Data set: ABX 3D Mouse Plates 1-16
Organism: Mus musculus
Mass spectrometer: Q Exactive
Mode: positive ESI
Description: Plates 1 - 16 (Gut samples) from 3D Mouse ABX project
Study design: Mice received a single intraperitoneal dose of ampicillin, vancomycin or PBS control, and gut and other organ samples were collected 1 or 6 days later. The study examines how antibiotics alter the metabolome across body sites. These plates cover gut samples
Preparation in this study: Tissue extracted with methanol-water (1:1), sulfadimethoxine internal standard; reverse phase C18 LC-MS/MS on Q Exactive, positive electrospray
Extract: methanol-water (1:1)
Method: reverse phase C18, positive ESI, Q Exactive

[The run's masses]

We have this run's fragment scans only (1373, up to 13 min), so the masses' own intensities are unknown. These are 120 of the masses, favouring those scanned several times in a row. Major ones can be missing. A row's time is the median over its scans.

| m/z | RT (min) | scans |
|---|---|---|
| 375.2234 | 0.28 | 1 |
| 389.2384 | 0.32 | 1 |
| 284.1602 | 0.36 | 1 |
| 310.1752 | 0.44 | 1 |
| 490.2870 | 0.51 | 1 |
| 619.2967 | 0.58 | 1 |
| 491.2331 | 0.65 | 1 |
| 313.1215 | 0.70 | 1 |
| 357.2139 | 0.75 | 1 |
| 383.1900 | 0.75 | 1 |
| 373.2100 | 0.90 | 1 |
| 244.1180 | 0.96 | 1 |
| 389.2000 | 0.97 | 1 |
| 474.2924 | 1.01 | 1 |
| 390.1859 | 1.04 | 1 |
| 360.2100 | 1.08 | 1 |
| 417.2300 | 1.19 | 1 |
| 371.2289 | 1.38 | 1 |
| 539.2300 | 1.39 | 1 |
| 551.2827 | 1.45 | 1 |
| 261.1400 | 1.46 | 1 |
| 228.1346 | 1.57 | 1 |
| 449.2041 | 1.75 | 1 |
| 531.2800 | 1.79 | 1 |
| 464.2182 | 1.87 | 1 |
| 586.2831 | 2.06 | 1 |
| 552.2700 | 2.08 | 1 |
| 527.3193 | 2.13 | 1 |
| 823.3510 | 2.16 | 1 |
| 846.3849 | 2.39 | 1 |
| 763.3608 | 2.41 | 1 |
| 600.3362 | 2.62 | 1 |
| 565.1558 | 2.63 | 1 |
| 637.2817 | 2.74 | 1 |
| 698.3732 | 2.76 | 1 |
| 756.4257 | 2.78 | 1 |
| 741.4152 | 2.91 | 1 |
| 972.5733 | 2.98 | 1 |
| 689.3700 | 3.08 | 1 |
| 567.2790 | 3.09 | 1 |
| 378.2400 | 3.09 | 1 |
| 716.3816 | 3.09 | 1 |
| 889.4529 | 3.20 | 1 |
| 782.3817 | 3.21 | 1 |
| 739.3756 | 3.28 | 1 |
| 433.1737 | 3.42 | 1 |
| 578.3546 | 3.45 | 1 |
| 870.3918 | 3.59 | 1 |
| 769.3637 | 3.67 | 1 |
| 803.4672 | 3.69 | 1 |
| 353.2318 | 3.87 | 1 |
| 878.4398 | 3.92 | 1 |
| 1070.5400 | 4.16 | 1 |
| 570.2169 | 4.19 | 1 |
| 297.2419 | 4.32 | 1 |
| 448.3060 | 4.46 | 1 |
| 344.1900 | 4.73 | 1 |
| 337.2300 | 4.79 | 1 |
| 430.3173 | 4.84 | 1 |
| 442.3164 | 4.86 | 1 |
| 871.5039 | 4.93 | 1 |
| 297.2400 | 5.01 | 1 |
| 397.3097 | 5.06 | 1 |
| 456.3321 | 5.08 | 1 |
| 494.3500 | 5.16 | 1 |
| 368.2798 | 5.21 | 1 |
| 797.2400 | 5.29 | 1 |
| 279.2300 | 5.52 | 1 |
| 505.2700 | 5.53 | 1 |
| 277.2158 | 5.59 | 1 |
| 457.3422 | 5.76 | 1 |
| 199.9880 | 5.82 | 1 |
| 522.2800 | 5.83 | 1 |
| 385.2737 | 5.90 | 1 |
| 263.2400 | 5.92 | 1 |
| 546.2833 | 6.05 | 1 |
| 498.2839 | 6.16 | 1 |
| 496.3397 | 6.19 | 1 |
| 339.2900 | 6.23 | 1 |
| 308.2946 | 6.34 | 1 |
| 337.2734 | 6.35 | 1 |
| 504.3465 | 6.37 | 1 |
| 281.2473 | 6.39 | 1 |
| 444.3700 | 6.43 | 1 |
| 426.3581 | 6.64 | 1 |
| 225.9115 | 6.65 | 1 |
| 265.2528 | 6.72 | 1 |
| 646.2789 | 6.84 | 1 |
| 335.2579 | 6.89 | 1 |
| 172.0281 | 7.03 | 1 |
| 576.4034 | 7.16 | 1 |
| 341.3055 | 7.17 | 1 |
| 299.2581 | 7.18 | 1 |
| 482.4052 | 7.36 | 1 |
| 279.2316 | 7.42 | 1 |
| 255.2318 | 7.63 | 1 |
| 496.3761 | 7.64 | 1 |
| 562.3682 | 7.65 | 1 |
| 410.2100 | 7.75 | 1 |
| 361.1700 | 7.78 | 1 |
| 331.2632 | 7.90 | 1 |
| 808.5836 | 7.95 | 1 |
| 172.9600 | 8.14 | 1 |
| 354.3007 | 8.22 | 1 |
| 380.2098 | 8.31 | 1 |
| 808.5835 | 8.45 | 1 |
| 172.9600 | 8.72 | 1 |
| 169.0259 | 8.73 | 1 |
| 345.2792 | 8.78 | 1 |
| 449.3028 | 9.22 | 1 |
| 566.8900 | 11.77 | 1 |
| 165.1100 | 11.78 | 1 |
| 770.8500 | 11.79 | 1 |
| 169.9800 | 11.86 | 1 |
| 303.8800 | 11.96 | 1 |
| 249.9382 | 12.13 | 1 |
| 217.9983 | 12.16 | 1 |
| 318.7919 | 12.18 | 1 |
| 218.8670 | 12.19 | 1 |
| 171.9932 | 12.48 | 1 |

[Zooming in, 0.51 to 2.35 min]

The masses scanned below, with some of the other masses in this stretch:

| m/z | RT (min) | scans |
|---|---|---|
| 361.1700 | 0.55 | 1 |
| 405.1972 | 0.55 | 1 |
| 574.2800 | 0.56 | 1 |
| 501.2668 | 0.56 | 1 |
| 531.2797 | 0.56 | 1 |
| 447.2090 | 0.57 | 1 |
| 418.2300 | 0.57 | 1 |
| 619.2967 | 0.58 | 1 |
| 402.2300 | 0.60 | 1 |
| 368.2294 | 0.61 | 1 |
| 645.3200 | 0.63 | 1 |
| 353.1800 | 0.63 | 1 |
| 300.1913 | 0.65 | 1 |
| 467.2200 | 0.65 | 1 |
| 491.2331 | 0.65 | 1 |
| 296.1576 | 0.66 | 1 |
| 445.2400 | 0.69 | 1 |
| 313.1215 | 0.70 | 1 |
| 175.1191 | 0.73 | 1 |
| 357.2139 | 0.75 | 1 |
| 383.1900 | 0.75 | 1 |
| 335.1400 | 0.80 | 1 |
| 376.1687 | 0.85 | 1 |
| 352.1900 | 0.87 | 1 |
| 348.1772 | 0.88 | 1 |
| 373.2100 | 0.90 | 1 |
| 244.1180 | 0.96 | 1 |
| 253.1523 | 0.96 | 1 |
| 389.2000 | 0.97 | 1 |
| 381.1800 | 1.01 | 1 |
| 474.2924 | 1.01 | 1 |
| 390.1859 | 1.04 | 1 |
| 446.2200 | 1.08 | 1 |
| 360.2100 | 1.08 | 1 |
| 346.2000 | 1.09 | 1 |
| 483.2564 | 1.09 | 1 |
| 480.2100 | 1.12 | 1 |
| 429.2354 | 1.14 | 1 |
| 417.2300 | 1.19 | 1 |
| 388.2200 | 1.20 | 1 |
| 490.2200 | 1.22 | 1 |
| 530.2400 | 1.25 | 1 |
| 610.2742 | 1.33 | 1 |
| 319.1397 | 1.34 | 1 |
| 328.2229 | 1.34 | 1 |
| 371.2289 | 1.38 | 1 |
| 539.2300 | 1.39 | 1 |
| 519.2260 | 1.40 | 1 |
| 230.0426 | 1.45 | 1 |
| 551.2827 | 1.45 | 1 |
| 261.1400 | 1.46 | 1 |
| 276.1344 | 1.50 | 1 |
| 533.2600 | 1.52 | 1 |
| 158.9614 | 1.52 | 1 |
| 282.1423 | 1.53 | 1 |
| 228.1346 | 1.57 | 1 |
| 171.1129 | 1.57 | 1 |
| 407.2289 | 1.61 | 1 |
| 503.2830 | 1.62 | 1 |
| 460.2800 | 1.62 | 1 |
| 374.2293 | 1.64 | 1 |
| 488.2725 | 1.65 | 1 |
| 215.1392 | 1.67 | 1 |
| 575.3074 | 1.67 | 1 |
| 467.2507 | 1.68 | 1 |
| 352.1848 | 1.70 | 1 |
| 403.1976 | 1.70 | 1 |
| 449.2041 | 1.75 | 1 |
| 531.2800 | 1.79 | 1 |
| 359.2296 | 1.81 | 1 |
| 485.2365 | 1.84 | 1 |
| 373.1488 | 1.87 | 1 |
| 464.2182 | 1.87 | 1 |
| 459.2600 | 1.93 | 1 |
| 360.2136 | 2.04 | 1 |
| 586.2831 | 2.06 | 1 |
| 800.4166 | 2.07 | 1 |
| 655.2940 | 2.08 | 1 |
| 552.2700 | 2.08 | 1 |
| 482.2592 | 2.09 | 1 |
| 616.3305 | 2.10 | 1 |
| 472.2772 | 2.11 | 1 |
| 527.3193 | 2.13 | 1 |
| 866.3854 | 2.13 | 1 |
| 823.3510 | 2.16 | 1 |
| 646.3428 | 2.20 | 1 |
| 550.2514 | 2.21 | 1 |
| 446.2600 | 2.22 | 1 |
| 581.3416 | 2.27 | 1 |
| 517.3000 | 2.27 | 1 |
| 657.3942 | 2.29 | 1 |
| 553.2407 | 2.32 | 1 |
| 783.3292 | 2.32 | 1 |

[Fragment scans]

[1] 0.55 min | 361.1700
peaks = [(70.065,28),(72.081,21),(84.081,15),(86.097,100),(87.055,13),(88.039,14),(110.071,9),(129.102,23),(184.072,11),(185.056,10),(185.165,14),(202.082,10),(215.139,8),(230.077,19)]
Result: Tentatively Asn-Asp-Ile, CCC(C)C(NC(=O)C(CC(=O)O)NC(=O)C(N)CC(N)=O)C(=O)O or a related isomer (C14H24N4O7, [M+H]+).
Assigned peaks:
  230.077 C8H12N3O5+
  215.139 C10H19N2O3+
  202.082 C7H12N3O4+
  185.165 C10H21N2O+
  185.056 C7H9N2O4+
  184.072 C7H10N3O3+
  129.102 C6H13N2O+
  110.071 C5H8N3+
  88.039 C3H6NO2+
  87.055 C3H7N2O+
  86.097 C5H12N+
  84.081 C5H10N+
  72.081 C4H10N+
  70.065 C4H8N+
Ranked candidates for C14H24N4O7 [M+H]+:
  31% Asn-Asp-Ile, CCC(C)C(NC(=O)C(CC(=O)O)NC(=O)C(N)CC(N)=O)C(=O)O
  6% Asn-Asp-Leu, CC(C)CC(NC(=O)C(CC(=O)O)NC(=O)C(N)CC(N)=O)C(=O)O
  63% not listed

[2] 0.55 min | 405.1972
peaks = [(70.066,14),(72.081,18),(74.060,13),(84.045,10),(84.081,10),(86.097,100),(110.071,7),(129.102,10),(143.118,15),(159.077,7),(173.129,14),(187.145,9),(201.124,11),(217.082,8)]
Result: Likely formula C16H28N4O8 ([M+H]+, ion C16H29N4O8+).
Assigned peaks:
  217.082 C8H13N2O5+
  201.124 C9H17N2O3+
  187.145 C9H19N2O2+
  173.129 C8H17N2O2+
  159.077 C6H11N2O3+
  143.118 C7H15N2O+
  129.102 C6H13N2O+
  110.071 C5H8N3+
  86.097 C5H12N+
  84.081 C5H10N+
  84.045 C4H6NO+
  74.060 C3H8NO+
  72.081 C4H10N+
  70.066 C4H8N+

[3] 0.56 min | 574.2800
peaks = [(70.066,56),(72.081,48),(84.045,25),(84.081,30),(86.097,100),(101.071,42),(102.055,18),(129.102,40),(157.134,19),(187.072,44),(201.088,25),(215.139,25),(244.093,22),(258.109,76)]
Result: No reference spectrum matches. Formula: undetermined. Fragments with one fitting formula: 157.134 C8H17N2O+, 129.102 C6H13N2O+, 102.055 C4H8NO2+, 101.071 C4H9N2O+, 86.097 C5H12N+, 84.081 C5H10N+, 84.045 C4H6NO+, 72.081 C4H10N+, 70.066 C4H8N+.

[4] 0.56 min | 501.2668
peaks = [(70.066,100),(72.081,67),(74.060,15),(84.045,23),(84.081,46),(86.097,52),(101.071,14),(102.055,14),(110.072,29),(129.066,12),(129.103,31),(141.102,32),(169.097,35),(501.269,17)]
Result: Tentative composition C21H37N6O8+. This ion alone may not settle the call.
Assigned peaks:
  501.269 C21H37N6O8+ (precursor)
  169.097 C8H13N2O2+
  141.102 C7H13N2O+
  129.103 C6H13N2O+
  129.066 C5H9N2O2+
  110.072 C5H8N3+
  102.055 C4H8NO2+
  101.071 C4H9N2O+
  86.097 C5H12N+
  84.081 C5H10N+
  84.045 C4H6NO+
  74.060 C3H8NO+
  72.081 C4H10N+
  70.066 C4H8N+

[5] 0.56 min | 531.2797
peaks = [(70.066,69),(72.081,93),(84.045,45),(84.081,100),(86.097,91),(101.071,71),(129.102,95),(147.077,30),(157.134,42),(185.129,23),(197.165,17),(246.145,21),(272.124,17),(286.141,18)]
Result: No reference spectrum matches. Formula: undetermined. Fragments with one fitting formula: 157.134 C8H17N2O+, 147.077 C5H11N2O3+, 129.102 C6H13N2O+, 101.071 C4H9N2O+, 86.097 C5H12N+, 84.081 C5H10N+, 84.045 C4H6NO+, 72.081 C4H10N+, 70.066 C4H8N+.

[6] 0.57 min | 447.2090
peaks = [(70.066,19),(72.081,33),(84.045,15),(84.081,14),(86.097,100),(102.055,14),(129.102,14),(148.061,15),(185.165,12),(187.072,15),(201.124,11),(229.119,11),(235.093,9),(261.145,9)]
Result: Tentative composition C18H31N4O9+.
Assigned peaks:
  261.145 C11H21N2O5+
  235.093 C8H15N2O6+
  229.119 C10H17N2O4+
  201.124 C9H17N2O3+
  187.072 C7H11N2O4+
  185.165 C10H21N2O+
  148.061 C5H10NO4+
  129.102 C6H13N2O+
  102.055 C4H8NO2+
  86.097 C5H12N+
  84.081 C5H10N+
  84.045 C4H6NO+
  72.081 C4H10N+
  70.066 C4H8N+

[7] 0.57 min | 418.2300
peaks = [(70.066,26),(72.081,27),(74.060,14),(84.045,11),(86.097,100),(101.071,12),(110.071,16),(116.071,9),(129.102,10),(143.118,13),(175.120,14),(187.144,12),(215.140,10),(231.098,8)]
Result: Tentative composition C17H32N5O7+. This scan alone may not settle the call.
Assigned peaks:
  231.098 C9H15N2O5+
  215.140 C10H19N2O3+
  187.144 C9H19N2O2+
  175.120 C6H15N4O2+
  143.118 C7H15N2O+
  129.102 C6H13N2O+
  116.071 C5H10NO2+
  110.071 C5H8N3+
  101.071 C4H9N2O+
  86.097 C5H12N+
  84.045 C4H6NO+
  74.060 C3H8NO+
  72.081 C4H10N+
  70.066 C4H8N+

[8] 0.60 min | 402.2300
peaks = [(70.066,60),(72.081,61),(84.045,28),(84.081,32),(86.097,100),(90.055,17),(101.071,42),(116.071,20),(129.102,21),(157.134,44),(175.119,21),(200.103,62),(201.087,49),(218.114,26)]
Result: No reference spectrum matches. Formula: undetermined. Fragments with one fitting formula: 157.134 C8H17N2O+, 129.102 C6H13N2O+, 116.071 C5H10NO2+, 101.071 C4H9N2O+, 90.055 C3H8NO2+, 86.097 C5H12N+, 84.081 C5H10N+, 84.045 C4H6NO+, 72.081 C4H10N+, 70.066 C4H8N+.

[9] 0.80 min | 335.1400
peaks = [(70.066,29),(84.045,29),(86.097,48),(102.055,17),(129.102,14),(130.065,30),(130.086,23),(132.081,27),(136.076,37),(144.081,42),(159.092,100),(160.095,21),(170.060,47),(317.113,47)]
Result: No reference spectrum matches. Formula: undetermined. Fragments with one fitting formula: 159.092 C10H11N2+, 144.081 C10H10N+, 136.076 C8H10NO+, 132.081 C9H10N+, 130.086 C6H12NO2+, 130.065 C9H8N+, 129.102 C6H13N2O+, 102.055 C4H8NO2+, 86.097 C5H12N+, 84.045 C4H6NO+, 70.066 C4H8N+.

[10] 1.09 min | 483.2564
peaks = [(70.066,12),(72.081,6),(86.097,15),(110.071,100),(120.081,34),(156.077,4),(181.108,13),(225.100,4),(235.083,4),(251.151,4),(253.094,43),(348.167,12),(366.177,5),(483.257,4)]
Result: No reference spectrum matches. Formula candidates: C21H35N6O7+, score 0.20. Fragments with one fitting formula: 120.081 C8H10N+, 110.071 C5H8N3+, 86.097 C5H12N+, 72.081 C4H10N+, 70.066 C4H8N+.

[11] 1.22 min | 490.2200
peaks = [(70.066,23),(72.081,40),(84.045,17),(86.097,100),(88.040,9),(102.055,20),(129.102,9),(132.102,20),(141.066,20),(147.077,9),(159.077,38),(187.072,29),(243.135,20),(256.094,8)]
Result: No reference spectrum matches. Formula: undetermined. Fragments with one fitting formula: 159.077 C6H11N2O3+, 147.077 C5H11N2O3+, 141.066 C6H9N2O2+, 132.102 C6H14NO2+, 129.102 C6H13N2O+, 102.055 C4H8NO2+, 88.040 C3H6NO2+, 86.097 C5H12N+, 84.045 C4H6NO+, 72.081 C4H10N+, 70.066 C4H8N+.

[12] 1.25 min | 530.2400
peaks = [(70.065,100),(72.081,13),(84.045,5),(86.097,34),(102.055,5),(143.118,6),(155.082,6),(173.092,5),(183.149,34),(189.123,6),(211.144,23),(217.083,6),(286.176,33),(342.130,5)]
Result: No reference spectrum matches. Formula: undetermined. Fragments with one fitting formula: 173.092 C7H13N2O3+, 155.082 C7H11N2O2+, 143.118 C7H15N2O+, 102.055 C4H8NO2+, 86.097 C5H12N+, 72.081 C4H10N+, 70.065 C4H8N+.

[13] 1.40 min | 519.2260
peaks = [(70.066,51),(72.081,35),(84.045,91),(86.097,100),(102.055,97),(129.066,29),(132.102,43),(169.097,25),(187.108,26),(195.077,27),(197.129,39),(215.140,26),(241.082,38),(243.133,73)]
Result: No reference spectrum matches. Formula: undetermined. Fragments with one fitting formula: 169.097 C8H13N2O2+, 132.102 C6H14NO2+, 129.066 C5H9N2O2+, 102.055 C4H8NO2+, 86.097 C5H12N+, 84.045 C4H6NO+, 72.081 C4H10N+, 70.066 C4H8N+.

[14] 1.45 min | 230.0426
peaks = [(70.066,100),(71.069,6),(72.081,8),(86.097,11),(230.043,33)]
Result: Reads as iron adduct ion (FeC9H18OS+). This scan alone may not settle the call.

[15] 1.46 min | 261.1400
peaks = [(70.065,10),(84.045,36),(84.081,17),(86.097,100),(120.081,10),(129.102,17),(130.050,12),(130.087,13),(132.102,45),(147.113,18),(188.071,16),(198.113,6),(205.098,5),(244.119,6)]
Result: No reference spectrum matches. Formula: undetermined. Fragments with one fitting formula: 147.113 C6H15N2O2+, 132.102 C6H14NO2+, 130.087 C6H12NO2+, 129.102 C6H13N2O+, 120.081 C8H10N+, 86.097 C5H12N+, 84.081 C5H10N+, 84.045 C4H6NO+, 70.065 C4H8N+.

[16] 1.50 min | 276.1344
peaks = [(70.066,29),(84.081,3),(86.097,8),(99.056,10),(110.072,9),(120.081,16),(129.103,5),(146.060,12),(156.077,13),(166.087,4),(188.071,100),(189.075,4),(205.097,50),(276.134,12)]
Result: [M+H]+ of C14H17N3O3; probably Alanyl-tryptophan, CC(N)C(=O)NC(Cc1c[nH]c2ccccc12)C(=O)O or a near isomer.
Assigned peaks:
  276.134 C14H18N3O3+ (precursor)
  205.097 C11H13N2O2+
  188.071 C11H10NO2+
  156.077 C6H10N3O2+
  146.060 C9H8NO+
  129.103 C6H13N2O+
  120.081 C8H10N+
  110.072 C5H8N3+
  99.056 C4H7N2O+
  86.097 C5H12N+
  70.066 C4H8N+

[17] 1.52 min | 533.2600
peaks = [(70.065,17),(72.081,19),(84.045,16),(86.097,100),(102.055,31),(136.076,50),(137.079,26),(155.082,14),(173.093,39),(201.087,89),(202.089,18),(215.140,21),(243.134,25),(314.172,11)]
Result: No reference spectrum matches. Formula candidates: C26H37N4O8+, score 0.12. Fragments with one fitting formula: 173.093 C7H13N2O3+, 155.082 C7H11N2O2+, 136.076 C8H10NO+, 102.055 C4H8NO2+, 86.097 C5H12N+, 84.045 C4H6NO+, 72.081 C4H10N+, 70.065 C4H8N+.

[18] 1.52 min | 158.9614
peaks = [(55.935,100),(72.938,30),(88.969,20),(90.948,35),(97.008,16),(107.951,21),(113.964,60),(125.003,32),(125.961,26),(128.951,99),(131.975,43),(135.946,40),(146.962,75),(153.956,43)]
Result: Reads as salt cluster ion.

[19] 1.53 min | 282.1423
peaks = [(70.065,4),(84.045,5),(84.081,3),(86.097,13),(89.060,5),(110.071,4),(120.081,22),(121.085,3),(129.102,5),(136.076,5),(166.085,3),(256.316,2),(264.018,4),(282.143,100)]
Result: Likely formula C11H21N3O4 ([M+Na]+, ion C11H21N3NaO4+). This ion alone may not settle the call.
Assigned peaks:
  282.143 C11H21N3NaO4+ (precursor)
  166.085 C7H13NNaO2+
  136.076 C8H10NO+
  129.102 C6H13N2O+
  120.081 C8H10N+
  110.071 C5H8N3+
  89.060 C4H9O2+
  86.097 C5H12N+
  84.081 C5H10N+
  84.045 C4H6NO+
  70.065 C4H8N+

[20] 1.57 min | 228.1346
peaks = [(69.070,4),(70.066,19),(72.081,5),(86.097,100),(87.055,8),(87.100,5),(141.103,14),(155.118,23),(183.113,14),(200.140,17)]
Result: Tentative composition C10H18N3O3+. This ion alone may not settle the call.
Assigned peaks:
  200.140 C9H18N3O2+
  183.113 C9H15N2O2+
  155.118 C8H15N2O+
  141.103 C7H13N2O+
  87.055 C3H7N2O+
  86.097 C5H12N+
  72.081 C4H10N+
  70.066 C4H8N+

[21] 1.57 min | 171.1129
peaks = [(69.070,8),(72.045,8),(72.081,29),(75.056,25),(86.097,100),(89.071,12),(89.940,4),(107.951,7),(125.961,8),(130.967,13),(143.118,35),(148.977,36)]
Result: Likely formula C8H14N2O2 ([M+H]+, ion C8H15N2O2+).
Assigned peaks:
  143.118 C7H15N2O+
  89.071 C3H9N2O+
  86.097 C5H12N+
  75.056 C2H7N2O+
  72.081 C4H10N+
  72.045 C3H6NO+
  69.070 C5H9+
Ranked candidates for C8H14N2O2 [M+H]+:
  13% 2-methyl-5-propan-2-yl-2,5-dihydropyrazine-3,6-diol, CC1N=C(O)C(C(C)C)N=C1O
  4% 3-(2-methylpropyl)piperazine-2,5-dione, CC(C)CC1NC(=O)CNC1=O
  83% not listed

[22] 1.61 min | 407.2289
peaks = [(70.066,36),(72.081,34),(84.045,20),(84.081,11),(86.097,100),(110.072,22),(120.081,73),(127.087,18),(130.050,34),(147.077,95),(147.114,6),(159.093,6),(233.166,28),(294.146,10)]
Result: Tentatively Leu-Phe-Gln, CC(C)CC(N)C(=O)NC(Cc1ccccc1)C(=O)NC(CCC(N)=O)C(=O)O or a related isomer (C20H30N4O5, [M+H]+).
Assigned peaks:
  294.146 C14H20N3O4+
  233.166 C14H21N2O+
  147.114 C6H15N2O2+
  147.077 C5H11N2O3+
  130.050 C5H8NO3+
  127.087 C6H11N2O+
  120.081 C8H10N+
  110.072 C5H8N3+
  86.097 C5H12N+
  84.081 C5H10N+
  84.045 C4H6NO+
  72.081 C4H10N+
  70.066 C4H8N+
Ranked candidates for C20H30N4O5 [M+H]+:
  21% Leu-Phe-Gln, CC(C)CC(N)C(=O)NC(Cc1ccccc1)C(=O)NC(CCC(N)=O)C(=O)O
  18% Ile-Phe-Gln, CCC(C)C(N)C(=O)NC(Cc1ccccc1)C(=O)NC(CCC(N)=O)C(=O)O
  61% not listed

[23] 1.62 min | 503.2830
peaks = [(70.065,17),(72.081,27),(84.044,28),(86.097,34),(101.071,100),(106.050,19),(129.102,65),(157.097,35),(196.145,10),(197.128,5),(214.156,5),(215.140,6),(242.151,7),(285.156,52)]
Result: Likely formula C21H38N6O8 ([M+H]+, ion C21H39N6O8+).
Assigned peaks:
  242.151 C11H20N3O3+
  215.140 C10H19N2O3+
  214.156 C10H20N3O2+
  197.128 C10H17N2O2+
  196.145 C10H18N3O+
  157.097 C7H13N2O2+
  129.102 C6H13N2O+
  106.050 C3H8NO3+
  101.071 C4H9N2O+
  86.097 C5H12N+
  84.044 C4H6NO+
  72.081 C4H10N+
  70.065 C4H8N+

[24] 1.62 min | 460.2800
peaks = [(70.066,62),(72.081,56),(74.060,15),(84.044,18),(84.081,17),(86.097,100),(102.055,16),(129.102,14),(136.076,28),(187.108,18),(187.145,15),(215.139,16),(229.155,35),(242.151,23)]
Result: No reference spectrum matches. Formula candidates: C25H38N3O5+, score 0.43. Fragments with one fitting formula: 136.076 C8H10NO+, 129.102 C6H13N2O+, 102.055 C4H8NO2+, 86.097 C5H12N+, 84.081 C5H10N+, 84.044 C4H6NO+, 74.060 C3H8NO+, 72.081 C4H10N+, 70.066 C4H8N+.

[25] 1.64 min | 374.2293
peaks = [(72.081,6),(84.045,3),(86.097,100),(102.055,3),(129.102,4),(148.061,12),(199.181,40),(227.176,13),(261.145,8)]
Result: Tentatively Ile-Ile-Glu, CCC(C)C(N)C(=O)NC(C(=O)NC(CCC(=O)O)C(=O)O)C(C)CC or a related isomer (C17H31N3O6, [M+H]+).
Assigned peaks:
  261.145 C11H21N2O5+
  227.176 C12H23N2O2+
  199.181 C11H23N2O+
  148.061 C5H10NO4+
  86.097 C5H12N+
  72.081 C4H10N+
Ranked candidates for C17H31N3O6 [M+H]+:
  17% Ile-Ile-Glu, CCC(C)C(N)C(=O)NC(C(=O)NC(CCC(=O)O)C(=O)O)C(C)CC
  10% Leu-Leu-Glu, CC(C)CC(N)C(=O)NC(CC(C)C)C(=O)NC(CCC(=O)O)C(=O)O
  7% Ile-Leu-Glu, CCC(C)C(N)C(=O)NC(CC(C)C)C(=O)NC(CCC(=O)O)C(=O)O
  5% Leu-Ile-Glu, CCC(C)C(NC(=O)C(N)CC(C)C)C(=O)NC(CCC(=O)O)C(=O)O
  61% not listed

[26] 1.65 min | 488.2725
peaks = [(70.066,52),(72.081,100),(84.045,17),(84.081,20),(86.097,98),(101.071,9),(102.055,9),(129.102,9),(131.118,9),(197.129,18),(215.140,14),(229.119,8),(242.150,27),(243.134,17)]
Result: Tentative composition C21H38N5O8+.
Assigned peaks:
  243.134 C11H19N2O4+
  242.150 C11H20N3O3+
  229.119 C10H17N2O4+
  215.140 C10H19N2O3+
  197.129 C10H17N2O2+
  131.118 C6H15N2O+
  129.102 C6H13N2O+
  102.055 C4H8NO2+
  101.071 C4H9N2O+
  86.097 C5H12N+
  84.081 C5H10N+
  84.045 C4H6NO+
  72.081 C4H10N+
  70.066 C4H8N+

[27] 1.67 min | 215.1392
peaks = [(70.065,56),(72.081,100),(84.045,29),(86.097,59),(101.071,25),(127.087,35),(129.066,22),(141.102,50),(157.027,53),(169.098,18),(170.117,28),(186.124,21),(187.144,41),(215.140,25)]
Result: Likely formula C10H18N2O3 ([M+H]+, ion C10H19N2O3+).
Assigned peaks:
  215.140 C10H19N2O3+ (precursor)
  187.144 C9H19N2O2+
  170.117 C9H16NO2+
  169.098 C8H13N2O2+
  141.102 C7H13N2O+
  129.066 C5H9N2O2+
  127.087 C6H11N2O+
  101.071 C4H9N2O+
  86.097 C5H12N+
  84.045 C4H6NO+
  72.081 C4H10N+
  70.065 C4H8N+
Ranked candidates for C10H18N2O3 [M+H]+:
  25% CC(C)CC1NC(=O)C(C(C)O)NC1=O
  3% 3-butan-2-yl-6-(1-hydroxyethyl)piperazine-2,5-dione, CCC(C)C1NC(=O)C(C(C)O)NC1=O (in silico)
  72% not listed

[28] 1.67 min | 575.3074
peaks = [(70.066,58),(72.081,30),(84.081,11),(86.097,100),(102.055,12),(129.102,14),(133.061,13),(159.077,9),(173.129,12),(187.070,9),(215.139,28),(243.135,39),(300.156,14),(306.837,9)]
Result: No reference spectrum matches. Formula candidates: C29H43N4O8+, score 0.16. Fragments with one fitting formula: 173.129 C8H17N2O2+, 159.077 C6H11N2O3+, 129.102 C6H13N2O+, 102.055 C4H8NO2+, 86.097 C5H12N+, 84.081 C5H10N+, 72.081 C4H10N+, 70.066 C4H8N+.

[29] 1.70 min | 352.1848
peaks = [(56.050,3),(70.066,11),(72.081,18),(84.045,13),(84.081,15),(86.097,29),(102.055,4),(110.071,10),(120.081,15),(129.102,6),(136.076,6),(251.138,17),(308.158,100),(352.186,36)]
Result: Tentative composition C15H27N3NaO5+.
Assigned peaks:
  352.186 C15H27N3NaO5+ (precursor)
  308.158 C13H23N3NaO4+
  251.138 C11H20N2NaO3+
  136.076 C8H10NO+
  129.102 C6H13N2O+
  120.081 C8H10N+
  110.071 C5H8N3+
  102.055 C4H8NO2+
  86.097 C5H12N+
  84.081 C5H10N+
  84.045 C4H6NO+
  72.081 C4H10N+
  70.066 C4H8N+

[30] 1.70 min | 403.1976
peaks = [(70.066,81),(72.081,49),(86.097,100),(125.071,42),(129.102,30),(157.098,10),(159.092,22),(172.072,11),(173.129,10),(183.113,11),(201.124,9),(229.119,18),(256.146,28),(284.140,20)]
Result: [M+H]+ of C20H26N4O5; probably CC(O)C(NC(=O)C(Cc1c[nH]c2ccccc12)NC(=O)C1CCCN1)C(=O)O or a near isomer.
Assigned peaks:
  284.140 C16H18N3O2+
  256.146 C17H20O2+•
  229.119 C10H17N2O4+
  201.124 C9H17N2O3+
  183.113 C9H15N2O2+
  173.129 C8H17N2O2+
  172.072 C6H10N3O3+
  159.092 C10H11N2+
  157.098 C7H13N2O2+
  129.102 C6H13N2O+
  125.071 C6H9N2O+
  86.097 C5H12N+
  72.081 C4H10N+
  70.066 C4H8N+

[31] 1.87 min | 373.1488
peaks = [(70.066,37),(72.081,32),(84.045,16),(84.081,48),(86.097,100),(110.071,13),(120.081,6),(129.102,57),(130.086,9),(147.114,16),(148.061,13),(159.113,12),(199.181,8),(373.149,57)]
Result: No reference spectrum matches. Formula: undetermined. Fragments with one fitting formula: 159.113 C7H15N2O2+, 148.061 C5H10NO4+, 147.114 C6H15N2O2+, 130.086 C6H12NO2+, 129.102 C6H13N2O+, 120.081 C8H10N+, 110.071 C5H8N3+, 86.097 C5H12N+, 84.081 C5H10N+, 84.045 C4H6NO+, 72.081 C4H10N+, 70.066 C4H8N+.

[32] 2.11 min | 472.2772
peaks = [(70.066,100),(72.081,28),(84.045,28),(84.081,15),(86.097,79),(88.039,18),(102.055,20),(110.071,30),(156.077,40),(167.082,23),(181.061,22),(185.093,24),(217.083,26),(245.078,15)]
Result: Likely formula C21H37N5O7 ([M+H]+, ion C21H38N5O7+). Likely class: Polypeptides. This scan alone may not settle the call.
Assigned peaks:
  245.078 C9H13N2O6+
  217.083 C8H13N2O5+
  185.093 C8H13N2O3+
  181.061 C8H9N2O3+
  167.082 C8H11N2O2+
  156.077 C6H10N3O2+
  110.071 C5H8N3+
  102.055 C4H8NO2+
  88.039 C3H6NO2+
  86.097 C5H12N+
  84.081 C5H10N+
  84.045 C4H6NO+
  72.081 C4H10N+
  70.066 C4H8N+

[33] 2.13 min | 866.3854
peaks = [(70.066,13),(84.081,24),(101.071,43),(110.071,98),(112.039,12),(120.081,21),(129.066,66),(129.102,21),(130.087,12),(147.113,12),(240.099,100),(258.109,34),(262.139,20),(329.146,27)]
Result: Tentative composition C37H56N9O15+.
Assigned peaks:
  262.139 C10H20N3O5+
  258.109 C10H16N3O5+
  147.113 C6H15N2O2+
  130.087 C6H12NO2+
  129.102 C6H13N2O+
  129.066 C5H9N2O2+
  120.081 C8H10N+
  112.039 C5H6NO2+
  110.071 C5H8N3+
  101.071 C4H9N2O+
  84.081 C5H10N+
  70.066 C4H8N+
Ranked candidates for C37H55N9O15 [M+H]+:
  11% CC(=O)NC(CO)C(=O)NC(CCC(N)=O)C(=O)NC(C)C(=O)NC(CCC(=O)O)C(=O)NC(Cc1ccccc1)C(=O)NC(CC(=O)O)C(=O)NC(CCCCN)C(=O)O (in silico)
  89% not listed

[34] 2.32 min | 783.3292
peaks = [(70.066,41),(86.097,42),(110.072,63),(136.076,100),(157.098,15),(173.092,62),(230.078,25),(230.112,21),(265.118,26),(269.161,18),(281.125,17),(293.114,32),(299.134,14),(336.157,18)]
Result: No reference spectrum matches. Formula: undetermined. Fragments with one fitting formula: 173.092 C7H13N2O3+, 157.098 C7H13N2O2+, 136.076 C8H10NO+, 110.072 C5H8N3+, 86.097 C5H12N+, 70.066 C4H8N+.

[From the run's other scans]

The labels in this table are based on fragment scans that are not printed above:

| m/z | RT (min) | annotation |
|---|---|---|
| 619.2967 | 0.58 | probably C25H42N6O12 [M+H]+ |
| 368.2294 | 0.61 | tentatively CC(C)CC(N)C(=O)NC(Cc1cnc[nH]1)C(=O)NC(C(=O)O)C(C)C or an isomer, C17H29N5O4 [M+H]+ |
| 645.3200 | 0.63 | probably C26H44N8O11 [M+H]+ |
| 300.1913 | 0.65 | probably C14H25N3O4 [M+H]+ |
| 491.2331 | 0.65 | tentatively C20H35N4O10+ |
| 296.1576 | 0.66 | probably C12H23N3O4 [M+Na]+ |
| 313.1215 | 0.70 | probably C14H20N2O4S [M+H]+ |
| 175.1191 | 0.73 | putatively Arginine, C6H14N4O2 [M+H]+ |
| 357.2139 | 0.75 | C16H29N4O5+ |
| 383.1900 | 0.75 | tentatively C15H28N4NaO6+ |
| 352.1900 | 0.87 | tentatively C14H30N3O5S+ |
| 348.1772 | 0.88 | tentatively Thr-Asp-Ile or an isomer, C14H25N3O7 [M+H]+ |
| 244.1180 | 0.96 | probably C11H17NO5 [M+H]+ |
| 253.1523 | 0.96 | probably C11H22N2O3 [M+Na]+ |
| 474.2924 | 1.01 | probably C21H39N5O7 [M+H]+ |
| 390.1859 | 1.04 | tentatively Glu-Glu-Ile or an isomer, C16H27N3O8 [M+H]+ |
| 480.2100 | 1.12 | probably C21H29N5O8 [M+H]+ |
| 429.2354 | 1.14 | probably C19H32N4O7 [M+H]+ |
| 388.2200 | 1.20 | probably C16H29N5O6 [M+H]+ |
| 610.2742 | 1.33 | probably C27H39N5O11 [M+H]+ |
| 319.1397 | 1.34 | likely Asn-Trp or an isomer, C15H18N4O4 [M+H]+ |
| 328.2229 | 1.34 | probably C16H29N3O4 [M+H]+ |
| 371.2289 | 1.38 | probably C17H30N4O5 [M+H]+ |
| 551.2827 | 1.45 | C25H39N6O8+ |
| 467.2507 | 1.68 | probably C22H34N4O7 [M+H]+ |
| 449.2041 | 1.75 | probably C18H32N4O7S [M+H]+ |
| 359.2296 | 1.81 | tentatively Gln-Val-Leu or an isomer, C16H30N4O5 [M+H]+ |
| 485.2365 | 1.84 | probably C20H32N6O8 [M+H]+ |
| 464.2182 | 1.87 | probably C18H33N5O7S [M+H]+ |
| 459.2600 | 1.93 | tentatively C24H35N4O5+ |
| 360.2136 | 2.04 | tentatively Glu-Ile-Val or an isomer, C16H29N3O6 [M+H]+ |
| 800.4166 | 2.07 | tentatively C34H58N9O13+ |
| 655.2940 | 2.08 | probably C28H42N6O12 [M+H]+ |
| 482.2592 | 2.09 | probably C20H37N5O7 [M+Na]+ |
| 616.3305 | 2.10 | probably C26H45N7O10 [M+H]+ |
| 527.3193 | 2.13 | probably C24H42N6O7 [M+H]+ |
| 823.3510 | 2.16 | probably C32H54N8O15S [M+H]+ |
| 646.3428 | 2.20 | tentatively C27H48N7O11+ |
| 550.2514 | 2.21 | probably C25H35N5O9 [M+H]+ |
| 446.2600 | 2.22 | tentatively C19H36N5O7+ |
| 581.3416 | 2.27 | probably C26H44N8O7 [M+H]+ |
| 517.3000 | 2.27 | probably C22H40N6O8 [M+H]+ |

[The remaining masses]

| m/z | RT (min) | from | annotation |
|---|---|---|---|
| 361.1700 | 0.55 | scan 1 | tentatively Asn-Asp-Ile or an isomer, C14H24N4O7 [M+H]+ |
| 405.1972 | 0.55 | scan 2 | probably C16H28N4O8 [M+H]+ |
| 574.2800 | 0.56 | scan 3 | not assigned |
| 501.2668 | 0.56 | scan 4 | tentatively C21H37N6O8+ |
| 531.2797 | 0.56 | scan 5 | not assigned |
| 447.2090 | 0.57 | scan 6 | tentatively C18H31N4O9+ |
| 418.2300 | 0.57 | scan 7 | tentatively C17H32N5O7+ |
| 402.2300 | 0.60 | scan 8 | not assigned |
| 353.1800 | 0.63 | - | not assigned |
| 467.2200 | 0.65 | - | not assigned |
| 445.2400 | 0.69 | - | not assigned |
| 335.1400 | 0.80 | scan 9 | not assigned |
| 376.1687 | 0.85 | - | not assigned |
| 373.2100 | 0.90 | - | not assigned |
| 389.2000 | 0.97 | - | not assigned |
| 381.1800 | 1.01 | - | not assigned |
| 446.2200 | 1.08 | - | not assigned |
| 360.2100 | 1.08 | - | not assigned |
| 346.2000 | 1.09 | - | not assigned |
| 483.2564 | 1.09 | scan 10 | not assigned |
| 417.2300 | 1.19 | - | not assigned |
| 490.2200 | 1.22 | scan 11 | not assigned |
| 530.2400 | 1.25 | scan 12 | not assigned |
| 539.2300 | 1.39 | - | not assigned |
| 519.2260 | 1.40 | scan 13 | not assigned |
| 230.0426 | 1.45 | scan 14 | probably an iron adduct ion |
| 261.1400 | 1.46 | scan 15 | not assigned |
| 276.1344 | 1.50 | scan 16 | likely Alanyl-tryptophan or an isomer, C14H17N3O3 [M+H]+ |
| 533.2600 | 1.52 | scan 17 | not assigned |
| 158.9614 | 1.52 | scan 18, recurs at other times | probably a salt cluster ion (perhaps background, or a peak's tail) |
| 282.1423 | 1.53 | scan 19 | probably C11H21N3O4 [M+Na]+ |
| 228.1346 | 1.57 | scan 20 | tentatively C10H18N3O3+ |
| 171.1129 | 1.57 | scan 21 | probably C8H14N2O2 [M+H]+ |
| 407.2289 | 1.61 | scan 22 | tentatively Leu-Phe-Gln or an isomer, C20H30N4O5 [M+H]+ |
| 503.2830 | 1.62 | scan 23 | probably C21H38N6O8 [M+H]+ |
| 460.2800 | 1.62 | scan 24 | not assigned |
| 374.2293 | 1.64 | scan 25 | tentatively Ile-Ile-Glu or an isomer, C17H31N3O6 [M+H]+ |
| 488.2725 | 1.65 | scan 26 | tentatively C21H38N5O8+ |
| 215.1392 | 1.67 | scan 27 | probably C10H18N2O3 [M+H]+ |
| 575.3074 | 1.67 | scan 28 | not assigned |
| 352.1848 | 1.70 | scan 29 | tentatively C15H27N3NaO5+ |
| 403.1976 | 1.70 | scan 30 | likely CC(O)C(NC(=O)C(Cc1c[nH]c2ccccc12)NC(=O)C1CCCN1)C(=O)O or an isomer, C20H26N4O5 [M+H]+ |
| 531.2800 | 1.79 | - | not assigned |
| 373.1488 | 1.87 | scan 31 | not assigned |
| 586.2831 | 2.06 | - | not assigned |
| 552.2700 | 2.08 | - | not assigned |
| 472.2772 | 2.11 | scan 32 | probably C21H37N5O7 [M+H]+ |
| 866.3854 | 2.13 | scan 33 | tentatively C37H56N9O15+ |
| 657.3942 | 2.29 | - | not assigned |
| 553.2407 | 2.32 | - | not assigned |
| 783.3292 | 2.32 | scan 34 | not assigned |